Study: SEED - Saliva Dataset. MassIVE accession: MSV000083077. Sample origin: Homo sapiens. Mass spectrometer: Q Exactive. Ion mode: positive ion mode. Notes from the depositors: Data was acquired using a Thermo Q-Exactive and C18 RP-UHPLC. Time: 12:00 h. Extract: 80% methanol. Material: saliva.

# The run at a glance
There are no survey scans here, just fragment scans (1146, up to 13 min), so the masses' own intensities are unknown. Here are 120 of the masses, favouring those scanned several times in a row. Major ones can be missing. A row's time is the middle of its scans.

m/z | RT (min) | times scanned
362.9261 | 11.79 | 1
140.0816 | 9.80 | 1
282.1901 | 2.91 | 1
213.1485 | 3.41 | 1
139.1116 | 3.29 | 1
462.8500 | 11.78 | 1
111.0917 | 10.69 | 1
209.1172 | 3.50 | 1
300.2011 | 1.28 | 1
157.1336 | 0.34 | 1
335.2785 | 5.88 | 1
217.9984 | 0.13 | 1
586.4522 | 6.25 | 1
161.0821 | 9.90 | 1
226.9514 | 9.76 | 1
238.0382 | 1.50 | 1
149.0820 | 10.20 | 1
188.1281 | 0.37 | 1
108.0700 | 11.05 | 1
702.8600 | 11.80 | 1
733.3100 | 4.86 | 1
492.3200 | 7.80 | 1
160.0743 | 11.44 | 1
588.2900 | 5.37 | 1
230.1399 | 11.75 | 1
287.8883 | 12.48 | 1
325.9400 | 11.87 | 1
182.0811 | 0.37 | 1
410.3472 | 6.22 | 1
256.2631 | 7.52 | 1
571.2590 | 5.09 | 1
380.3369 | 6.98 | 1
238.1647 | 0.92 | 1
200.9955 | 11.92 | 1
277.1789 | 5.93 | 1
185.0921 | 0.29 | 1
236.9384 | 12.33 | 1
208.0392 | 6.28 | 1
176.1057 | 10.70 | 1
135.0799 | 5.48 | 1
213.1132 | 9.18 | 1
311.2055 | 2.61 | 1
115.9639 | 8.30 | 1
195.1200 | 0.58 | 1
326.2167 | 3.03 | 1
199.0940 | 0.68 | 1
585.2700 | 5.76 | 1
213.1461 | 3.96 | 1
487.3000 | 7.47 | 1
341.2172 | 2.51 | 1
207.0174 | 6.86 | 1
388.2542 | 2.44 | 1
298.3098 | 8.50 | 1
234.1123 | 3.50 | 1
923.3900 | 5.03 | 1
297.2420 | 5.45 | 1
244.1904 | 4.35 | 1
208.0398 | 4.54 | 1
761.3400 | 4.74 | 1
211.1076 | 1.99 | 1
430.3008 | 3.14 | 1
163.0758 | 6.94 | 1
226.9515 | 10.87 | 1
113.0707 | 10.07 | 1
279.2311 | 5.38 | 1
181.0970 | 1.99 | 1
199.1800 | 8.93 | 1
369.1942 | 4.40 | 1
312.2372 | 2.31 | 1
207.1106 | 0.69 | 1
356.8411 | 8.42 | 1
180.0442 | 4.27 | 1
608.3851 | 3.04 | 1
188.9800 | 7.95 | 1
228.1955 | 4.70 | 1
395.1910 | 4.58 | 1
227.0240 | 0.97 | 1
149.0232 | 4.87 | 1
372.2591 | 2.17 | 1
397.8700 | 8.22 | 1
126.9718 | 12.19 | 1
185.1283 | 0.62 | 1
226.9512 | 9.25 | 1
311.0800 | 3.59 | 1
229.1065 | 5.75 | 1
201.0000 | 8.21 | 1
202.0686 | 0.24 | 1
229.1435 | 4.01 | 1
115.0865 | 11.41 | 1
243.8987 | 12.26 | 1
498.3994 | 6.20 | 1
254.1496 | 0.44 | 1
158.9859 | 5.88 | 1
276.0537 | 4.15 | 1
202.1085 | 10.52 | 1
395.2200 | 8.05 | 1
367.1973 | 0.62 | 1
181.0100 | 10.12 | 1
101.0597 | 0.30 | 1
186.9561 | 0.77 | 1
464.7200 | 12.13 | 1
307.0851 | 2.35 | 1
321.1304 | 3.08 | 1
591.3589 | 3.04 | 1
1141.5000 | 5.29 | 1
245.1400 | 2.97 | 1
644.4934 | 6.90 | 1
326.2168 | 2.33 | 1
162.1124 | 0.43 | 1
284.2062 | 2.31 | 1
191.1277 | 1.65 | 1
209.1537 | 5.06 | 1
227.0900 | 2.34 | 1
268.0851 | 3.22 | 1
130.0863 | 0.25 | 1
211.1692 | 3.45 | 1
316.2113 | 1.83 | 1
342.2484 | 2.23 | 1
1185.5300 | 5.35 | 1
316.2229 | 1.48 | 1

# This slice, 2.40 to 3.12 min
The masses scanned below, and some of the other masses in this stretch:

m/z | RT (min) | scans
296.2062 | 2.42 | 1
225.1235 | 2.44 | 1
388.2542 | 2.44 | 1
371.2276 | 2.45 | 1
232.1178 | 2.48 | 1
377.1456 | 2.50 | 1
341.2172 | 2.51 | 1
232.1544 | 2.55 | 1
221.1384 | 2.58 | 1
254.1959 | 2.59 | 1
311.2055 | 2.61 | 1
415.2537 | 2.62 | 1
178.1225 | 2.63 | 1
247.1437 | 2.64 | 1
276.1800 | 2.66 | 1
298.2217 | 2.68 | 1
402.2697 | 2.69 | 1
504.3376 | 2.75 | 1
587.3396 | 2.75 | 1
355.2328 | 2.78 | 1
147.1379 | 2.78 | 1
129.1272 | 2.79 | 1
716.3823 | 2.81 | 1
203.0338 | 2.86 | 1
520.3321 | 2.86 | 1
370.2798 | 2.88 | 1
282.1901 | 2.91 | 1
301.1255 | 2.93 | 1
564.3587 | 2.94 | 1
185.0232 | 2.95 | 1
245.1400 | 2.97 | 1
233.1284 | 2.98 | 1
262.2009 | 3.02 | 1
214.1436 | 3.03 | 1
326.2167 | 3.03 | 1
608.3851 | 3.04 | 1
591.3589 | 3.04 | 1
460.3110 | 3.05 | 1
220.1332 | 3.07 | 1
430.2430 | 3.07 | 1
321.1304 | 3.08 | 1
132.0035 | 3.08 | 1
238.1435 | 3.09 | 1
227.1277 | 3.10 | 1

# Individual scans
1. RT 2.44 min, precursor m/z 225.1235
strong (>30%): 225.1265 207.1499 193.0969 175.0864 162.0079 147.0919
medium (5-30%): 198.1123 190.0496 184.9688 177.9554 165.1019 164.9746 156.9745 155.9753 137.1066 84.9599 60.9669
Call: The ion is C11H17N2O3+. A better scan would help confirm this.
Fragment ions:
- 137.1066 C8H13N2+
- 147.0919 C9H11N2+
- 165.1019 C9H13N2O+
- 175.0864 C10H11N2O+
- 193.0969 C10H13N2O2+
- 198.1123 C10H16NO3+

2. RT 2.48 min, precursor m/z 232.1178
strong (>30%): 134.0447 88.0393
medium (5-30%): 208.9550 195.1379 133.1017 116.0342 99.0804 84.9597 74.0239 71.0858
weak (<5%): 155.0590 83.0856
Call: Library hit: Asp-C6:0; C10H17NO5; [M+H]+; CCCCCC(=O)NC(CC(=O)O)C(=O)O. Regioisomers cannot be ruled out by MS2.
Fragment ions:
- 71.0858 C5H11+ (*CCCCC)
- 74.0239 C2H4NO2+
- 88.0393 C3H6NO2+
- 99.0804 C6H11O+ (*C(=O)CCCCC)
- 116.0342 C4H6NO3+
- 134.0447 C4H8NO4+ (*NC(CC(=O)O)C(=O)O)

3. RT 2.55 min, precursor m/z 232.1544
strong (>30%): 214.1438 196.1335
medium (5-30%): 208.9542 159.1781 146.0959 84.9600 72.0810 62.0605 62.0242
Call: The ion is C11H22NO4+.
Fragment ions:
- 62.0242 CH4NO2+
- 62.0605 C2H8NO+
- 72.0810 C4H10N+
- 146.0959 C10H12N+
- 196.1335 C11H18NO2+
- 214.1438 C11H20NO3+

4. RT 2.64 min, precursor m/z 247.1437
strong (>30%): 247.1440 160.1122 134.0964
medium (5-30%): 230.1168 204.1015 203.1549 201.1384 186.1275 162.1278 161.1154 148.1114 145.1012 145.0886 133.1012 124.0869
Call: The ion is C14H19N2O2+.
Fragment ions:
- 133.1012 C10H13+
- 134.0964 C9H12N+
- 145.0886 C10H11N+•
- 145.1012 C11H13+
- 148.1114 C10H14N+
- 160.1122 C11H14N+
- 162.1278 C11H16N+
- 186.1275 C13H16N+
- 201.1384 C13H17N2+
- 203.1549 C13H19N2+
- 204.1015 C12H14NO2+
- 230.1168 C14H16NO2+
- 247.1440 C14H19N2O2+ (precursor)

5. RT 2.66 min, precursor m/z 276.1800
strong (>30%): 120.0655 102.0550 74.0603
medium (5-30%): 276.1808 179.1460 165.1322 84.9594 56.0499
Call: C13H26NO5+; most likely C13H25NO5 as [M+H]+. No structure assigned.
Fragment ions:
- 56.0499 C3H6N+
- 74.0603 C3H8NO+
- 102.0550 C4H8NO2+
- 120.0655 C4H10NO3+
- 276.1808 C13H26NO5+ (precursor)

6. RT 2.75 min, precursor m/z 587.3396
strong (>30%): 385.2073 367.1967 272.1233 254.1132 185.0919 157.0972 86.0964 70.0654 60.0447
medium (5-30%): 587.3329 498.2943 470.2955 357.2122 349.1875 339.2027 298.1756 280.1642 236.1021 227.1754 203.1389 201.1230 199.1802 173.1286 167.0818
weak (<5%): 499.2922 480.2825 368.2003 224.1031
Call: C26H47N6O9+; most likely C26H46N6O9 as [M+H]+. No structure assigned. Class: Polypeptides.
Fragment ions:
- 60.0447 C2H6NO+
- 70.0654 C4H8N+
- 86.0964 C5H12N+
- 157.0972 C7H13N2O2+
- 167.0818 C8H11N2O2+
- 173.1286 C8H17N2O2+
- 185.0919 C8H13N2O3+
- 199.1802 C11H23N2O+
- 201.1230 C9H17N2O3+
- 203.1389 C9H19N2O3+
- 224.1031 C10H14N3O3+
- 227.1754 C12H23N2O2+
- 236.1021 C11H14N3O3+
- 254.1132 C11H16N3O4+
- 272.1233 C11H18N3O5+
- 280.1642 C12H20N6O2+•
- 298.1756 C14H24N3O4+
- 349.1875 C17H25N4O4+
- 385.2073 C17H29N4O6+
- 470.2955 C22H40N5O6+
- 480.2825 C23H38N5O6+
- 587.3329 C26H47N6O9+ (precursor)

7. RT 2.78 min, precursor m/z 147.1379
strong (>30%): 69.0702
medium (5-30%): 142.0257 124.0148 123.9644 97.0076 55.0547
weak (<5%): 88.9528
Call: C8H19O2+; most likely C8H18O2 as [M+H]+. No structure assigned.
Ranked candidates for C8H18O2 [M+H]+:
- Etohexadiol, CCCC(O)C(CC)CO (0.17)
- none of these (0.83)
Fragment ions:
- 55.0547 C4H7+
- 69.0702 C5H9+

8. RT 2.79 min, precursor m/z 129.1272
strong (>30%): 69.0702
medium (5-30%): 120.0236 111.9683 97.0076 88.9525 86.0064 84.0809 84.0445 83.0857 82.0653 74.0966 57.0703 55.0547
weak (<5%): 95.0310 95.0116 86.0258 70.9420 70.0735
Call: C8H17O+; most likely C8H16O as [M+H]+. No structure assigned.
Ranked candidates for C8H16O [M+H]+:
- 3,4-Dimethylcyclohexanol, CC1CCC(O)CC1C (0.11)
- 2,4-dimethyl-Cyclohexanol, CC1CCC(O)C(C)C1 (0.08)
- 3,5-dimethylcyclohexanol, CC1CC(C)CC(O)C1 (0.06)
- none of these (0.75)
Fragment ions:
- 55.0547 C4H7+
- 57.0703 C4H9+
- 69.0702 C5H9+
- 83.0857 C6H11+

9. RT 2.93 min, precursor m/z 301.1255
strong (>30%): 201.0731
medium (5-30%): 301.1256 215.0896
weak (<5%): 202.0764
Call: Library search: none. Ranked ion formulas (unconfirmed): C12H22NaO7+ 0.39; C18H21O2S+ 0.18.

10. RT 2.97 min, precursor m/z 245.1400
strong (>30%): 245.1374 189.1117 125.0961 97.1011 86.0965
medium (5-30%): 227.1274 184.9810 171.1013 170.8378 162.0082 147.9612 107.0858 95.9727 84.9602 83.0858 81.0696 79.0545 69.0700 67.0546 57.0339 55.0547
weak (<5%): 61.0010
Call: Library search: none. No formula scored well. Fragments with one fitting formula: 171.1013 C9H15O3+, 125.0961 C8H13O+, 107.0858 C8H11+, 97.1011 C7H13+, 86.0965 C5H12N+, 83.0858 C6H11+, 81.0696 C6H9+, 79.0545 C6H7+, 69.0700 C5H9+, 67.0546 C5H7+, 57.0339 C3H5O+, 55.0547 C4H7+.

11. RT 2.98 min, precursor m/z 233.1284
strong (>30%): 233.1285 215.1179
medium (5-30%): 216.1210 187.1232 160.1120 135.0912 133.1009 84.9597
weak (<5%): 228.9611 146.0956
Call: The ion is C13H17N2O2+.
Fragment ions:
- 133.1009 C10H13+
- 135.0912 C8H11N2+
- 146.0956 C10H12N+
- 160.1120 C11H14N+
- 187.1232 C12H15N2+
- 215.1179 C13H15N2O+
- 233.1285 C13H17N2O2+ (precursor)

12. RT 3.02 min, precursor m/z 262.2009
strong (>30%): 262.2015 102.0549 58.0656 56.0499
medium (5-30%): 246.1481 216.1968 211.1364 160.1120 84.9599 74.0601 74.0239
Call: C13H28NO4+; most likely C13H27NO4 as [M+H]+. No structure assigned.
Ranked candidates for C13H27NO4 [M+H]+:
- NC(CCOCCCCCCCCCO)C(=O)O (in silico) (0.10)
- none of these (0.90)
Fragment ions:
- 56.0499 C3H6N+
- 58.0656 C3H8N+
- 74.0239 C2H4NO2+
- 74.0601 C3H8NO+
- 102.0549 C4H8NO2+
- 160.1120 C11H14N+
- 216.1968 C12H26NO2+
- 262.2015 C13H28NO4+ (precursor)

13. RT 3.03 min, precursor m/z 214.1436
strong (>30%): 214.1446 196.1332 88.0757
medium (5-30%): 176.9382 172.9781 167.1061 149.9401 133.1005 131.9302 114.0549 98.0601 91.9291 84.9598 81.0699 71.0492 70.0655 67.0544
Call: Best ion formula, uncertain: C11H20NO3+.
Fragment ions:
- 67.0544 C5H7+
- 70.0655 C4H8N+
- 71.0492 C4H7O+
- 81.0699 C6H9+
- 88.0757 C4H10NO+
- 98.0601 C5H8NO+
- 114.0549 C5H8NO2+
- 133.1005 C10H13+
- 167.1061 C10H15O2+
- 196.1332 C11H18NO2+
- 214.1446 C11H20NO3+ (precursor)

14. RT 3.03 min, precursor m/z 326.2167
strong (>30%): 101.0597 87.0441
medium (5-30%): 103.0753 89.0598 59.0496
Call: C14H32NO7+; most likely C14H28O7 as [M+NH4]+. No structure assigned.
Ranked candidates for C14H28O7 [M+NH4]+:
- CCOCCOCCOCCOCCOCCOC(C)=O (0.10)
- none of these (0.90)
Fragment ions:
- 59.0496 C3H7O+
- 87.0441 C4H7O2+
- 89.0598 C4H9O2+
- 101.0597 C5H9O2+
- 103.0753 C5H11O2+

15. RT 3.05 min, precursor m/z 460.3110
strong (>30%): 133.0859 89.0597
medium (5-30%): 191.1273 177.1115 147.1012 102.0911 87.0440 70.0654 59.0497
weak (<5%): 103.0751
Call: C20H46NO10+; most likely C20H42O10 as [M+NH4]+. No structure assigned.
Ranked candidates for C20H42O10 [M+NH4]+:
- OCCOCCOCCOCCOCCCCOCCOCCOCCOCCO (0.48)
- PEG-10EO, CCOCCOCCOCCOCCOCCOCCOCCOCCOCCO (0.08)
- none of these (0.44)
Fragment ions:
- 59.0497 C3H7O+
- 87.0440 C4H7O2+
- 89.0597 C4H9O2+
- 103.0751 C5H11O2+
- 133.0859 C6H13O3+
- 147.1012 C7H15O3+
- 177.1115 C8H17O4+
- 191.1273 C9H19O4+

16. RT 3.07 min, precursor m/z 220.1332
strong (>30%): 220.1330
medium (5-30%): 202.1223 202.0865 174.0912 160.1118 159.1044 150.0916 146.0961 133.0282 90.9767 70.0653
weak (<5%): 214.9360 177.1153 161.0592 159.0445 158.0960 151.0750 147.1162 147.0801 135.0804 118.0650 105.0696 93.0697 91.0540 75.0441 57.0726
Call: C13H18NO2+; most likely C13H17NO2 as [M+H]+. No structure assigned.
Fragment ions:
- 70.0653 C4H8N+
- 75.0441 C3H7O2+
- 91.0540 C7H7+
- 93.0697 C7H9+
- 105.0696 C8H9+
- 118.0650 C8H8N+
- 133.0282 C8H5O2+
- 135.0804 C9H11O+
- 146.0961 C10H12N+
- 147.0801 C10H11O+
- 147.1162 C11H15+
- 150.0916 C9H12NO+
- 151.0750 C9H11O2+
- 158.0960 C11H12N+
- 159.1044 C11H13N+•
- 160.1118 C11H14N+
- 161.0592 C10H9O2+
- 174.0912 C11H12NO+
- 177.1153 C11H15NO+•
- 202.1223 C13H16NO+
- 220.1330 C13H18NO2+ (precursor)

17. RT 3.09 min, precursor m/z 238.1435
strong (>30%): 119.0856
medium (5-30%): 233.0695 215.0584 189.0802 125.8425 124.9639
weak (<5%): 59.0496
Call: The ion is C13H20NO3+.
Fragment ions:
- 59.0496 C3H7O+
- 119.0856 C9H11+

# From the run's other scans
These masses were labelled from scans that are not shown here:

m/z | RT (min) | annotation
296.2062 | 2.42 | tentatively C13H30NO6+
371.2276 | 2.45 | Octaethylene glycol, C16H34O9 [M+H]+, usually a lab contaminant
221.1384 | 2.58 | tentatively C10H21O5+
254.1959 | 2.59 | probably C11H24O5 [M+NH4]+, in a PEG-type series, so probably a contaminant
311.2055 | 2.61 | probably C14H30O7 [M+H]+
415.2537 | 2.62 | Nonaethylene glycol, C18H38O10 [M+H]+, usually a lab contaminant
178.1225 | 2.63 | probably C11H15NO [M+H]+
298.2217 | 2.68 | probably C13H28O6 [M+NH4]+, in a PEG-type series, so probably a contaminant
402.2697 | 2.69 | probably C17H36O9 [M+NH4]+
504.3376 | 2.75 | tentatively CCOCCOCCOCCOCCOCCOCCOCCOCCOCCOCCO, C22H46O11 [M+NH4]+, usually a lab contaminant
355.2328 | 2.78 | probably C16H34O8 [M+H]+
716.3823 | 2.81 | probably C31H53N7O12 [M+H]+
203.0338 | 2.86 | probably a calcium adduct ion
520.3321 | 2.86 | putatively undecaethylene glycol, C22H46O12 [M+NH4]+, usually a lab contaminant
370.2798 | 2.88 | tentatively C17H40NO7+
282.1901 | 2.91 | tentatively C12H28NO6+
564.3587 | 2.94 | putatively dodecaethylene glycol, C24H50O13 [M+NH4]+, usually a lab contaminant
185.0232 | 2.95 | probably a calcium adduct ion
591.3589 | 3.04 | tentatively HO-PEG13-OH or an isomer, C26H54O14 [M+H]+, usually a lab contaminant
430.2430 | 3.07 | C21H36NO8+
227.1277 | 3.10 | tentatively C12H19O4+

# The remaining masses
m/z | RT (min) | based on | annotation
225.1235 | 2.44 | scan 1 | probably C11H17N2O3+
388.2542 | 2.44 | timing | probably [M+NH4]+ of the molecule that gives 371.2276 (Octaethylene glycol), usually a lab contaminant
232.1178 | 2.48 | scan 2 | putatively Asp-C6:0, C10H17NO5 [M+H]+
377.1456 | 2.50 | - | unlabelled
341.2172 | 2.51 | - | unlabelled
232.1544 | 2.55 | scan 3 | C11H22NO4+
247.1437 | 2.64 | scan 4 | C14H19N2O2+
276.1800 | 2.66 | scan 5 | probably C13H25NO5 [M+H]+
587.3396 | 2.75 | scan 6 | probably C26H46N6O9 [M+H]+
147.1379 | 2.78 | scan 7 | probably C8H18O2 [M+H]+
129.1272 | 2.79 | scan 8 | probably C8H16O [M+H]+
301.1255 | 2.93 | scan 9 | unlabelled
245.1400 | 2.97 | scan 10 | unlabelled
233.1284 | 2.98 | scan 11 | C13H17N2O2+
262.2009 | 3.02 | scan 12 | probably C13H27NO4 [M+H]+
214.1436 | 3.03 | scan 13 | tentatively C11H20NO3+
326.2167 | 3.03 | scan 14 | probably C14H28O7 [M+NH4]+
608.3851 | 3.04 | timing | probably [M+NH4]+ of the molecule that gives 591.3589 (tentatively HO-PEG13-OH or an isomer), usually a lab contaminant
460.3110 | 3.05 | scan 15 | probably C20H42O10 [M+NH4]+
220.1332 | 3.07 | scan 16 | probably C13H17NO2 [M+H]+
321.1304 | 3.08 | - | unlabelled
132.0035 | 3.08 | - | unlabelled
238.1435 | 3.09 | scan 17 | C13H20NO3+

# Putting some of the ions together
- At 2.45 min, 2 masses probably come from one molecule, Octaethylene glycol (C16H34O9), usually a lab contaminant: 371.2276 [M+H]+ and 388.2542 [M+NH4]+.
- At 3.04 min, 2 masses probably come from one molecule, tentatively HO-PEG13-OH or an isomer (C26H54O14), usually a lab contaminant: 591.3589 [M+H]+ and 608.3851 [M+NH4]+.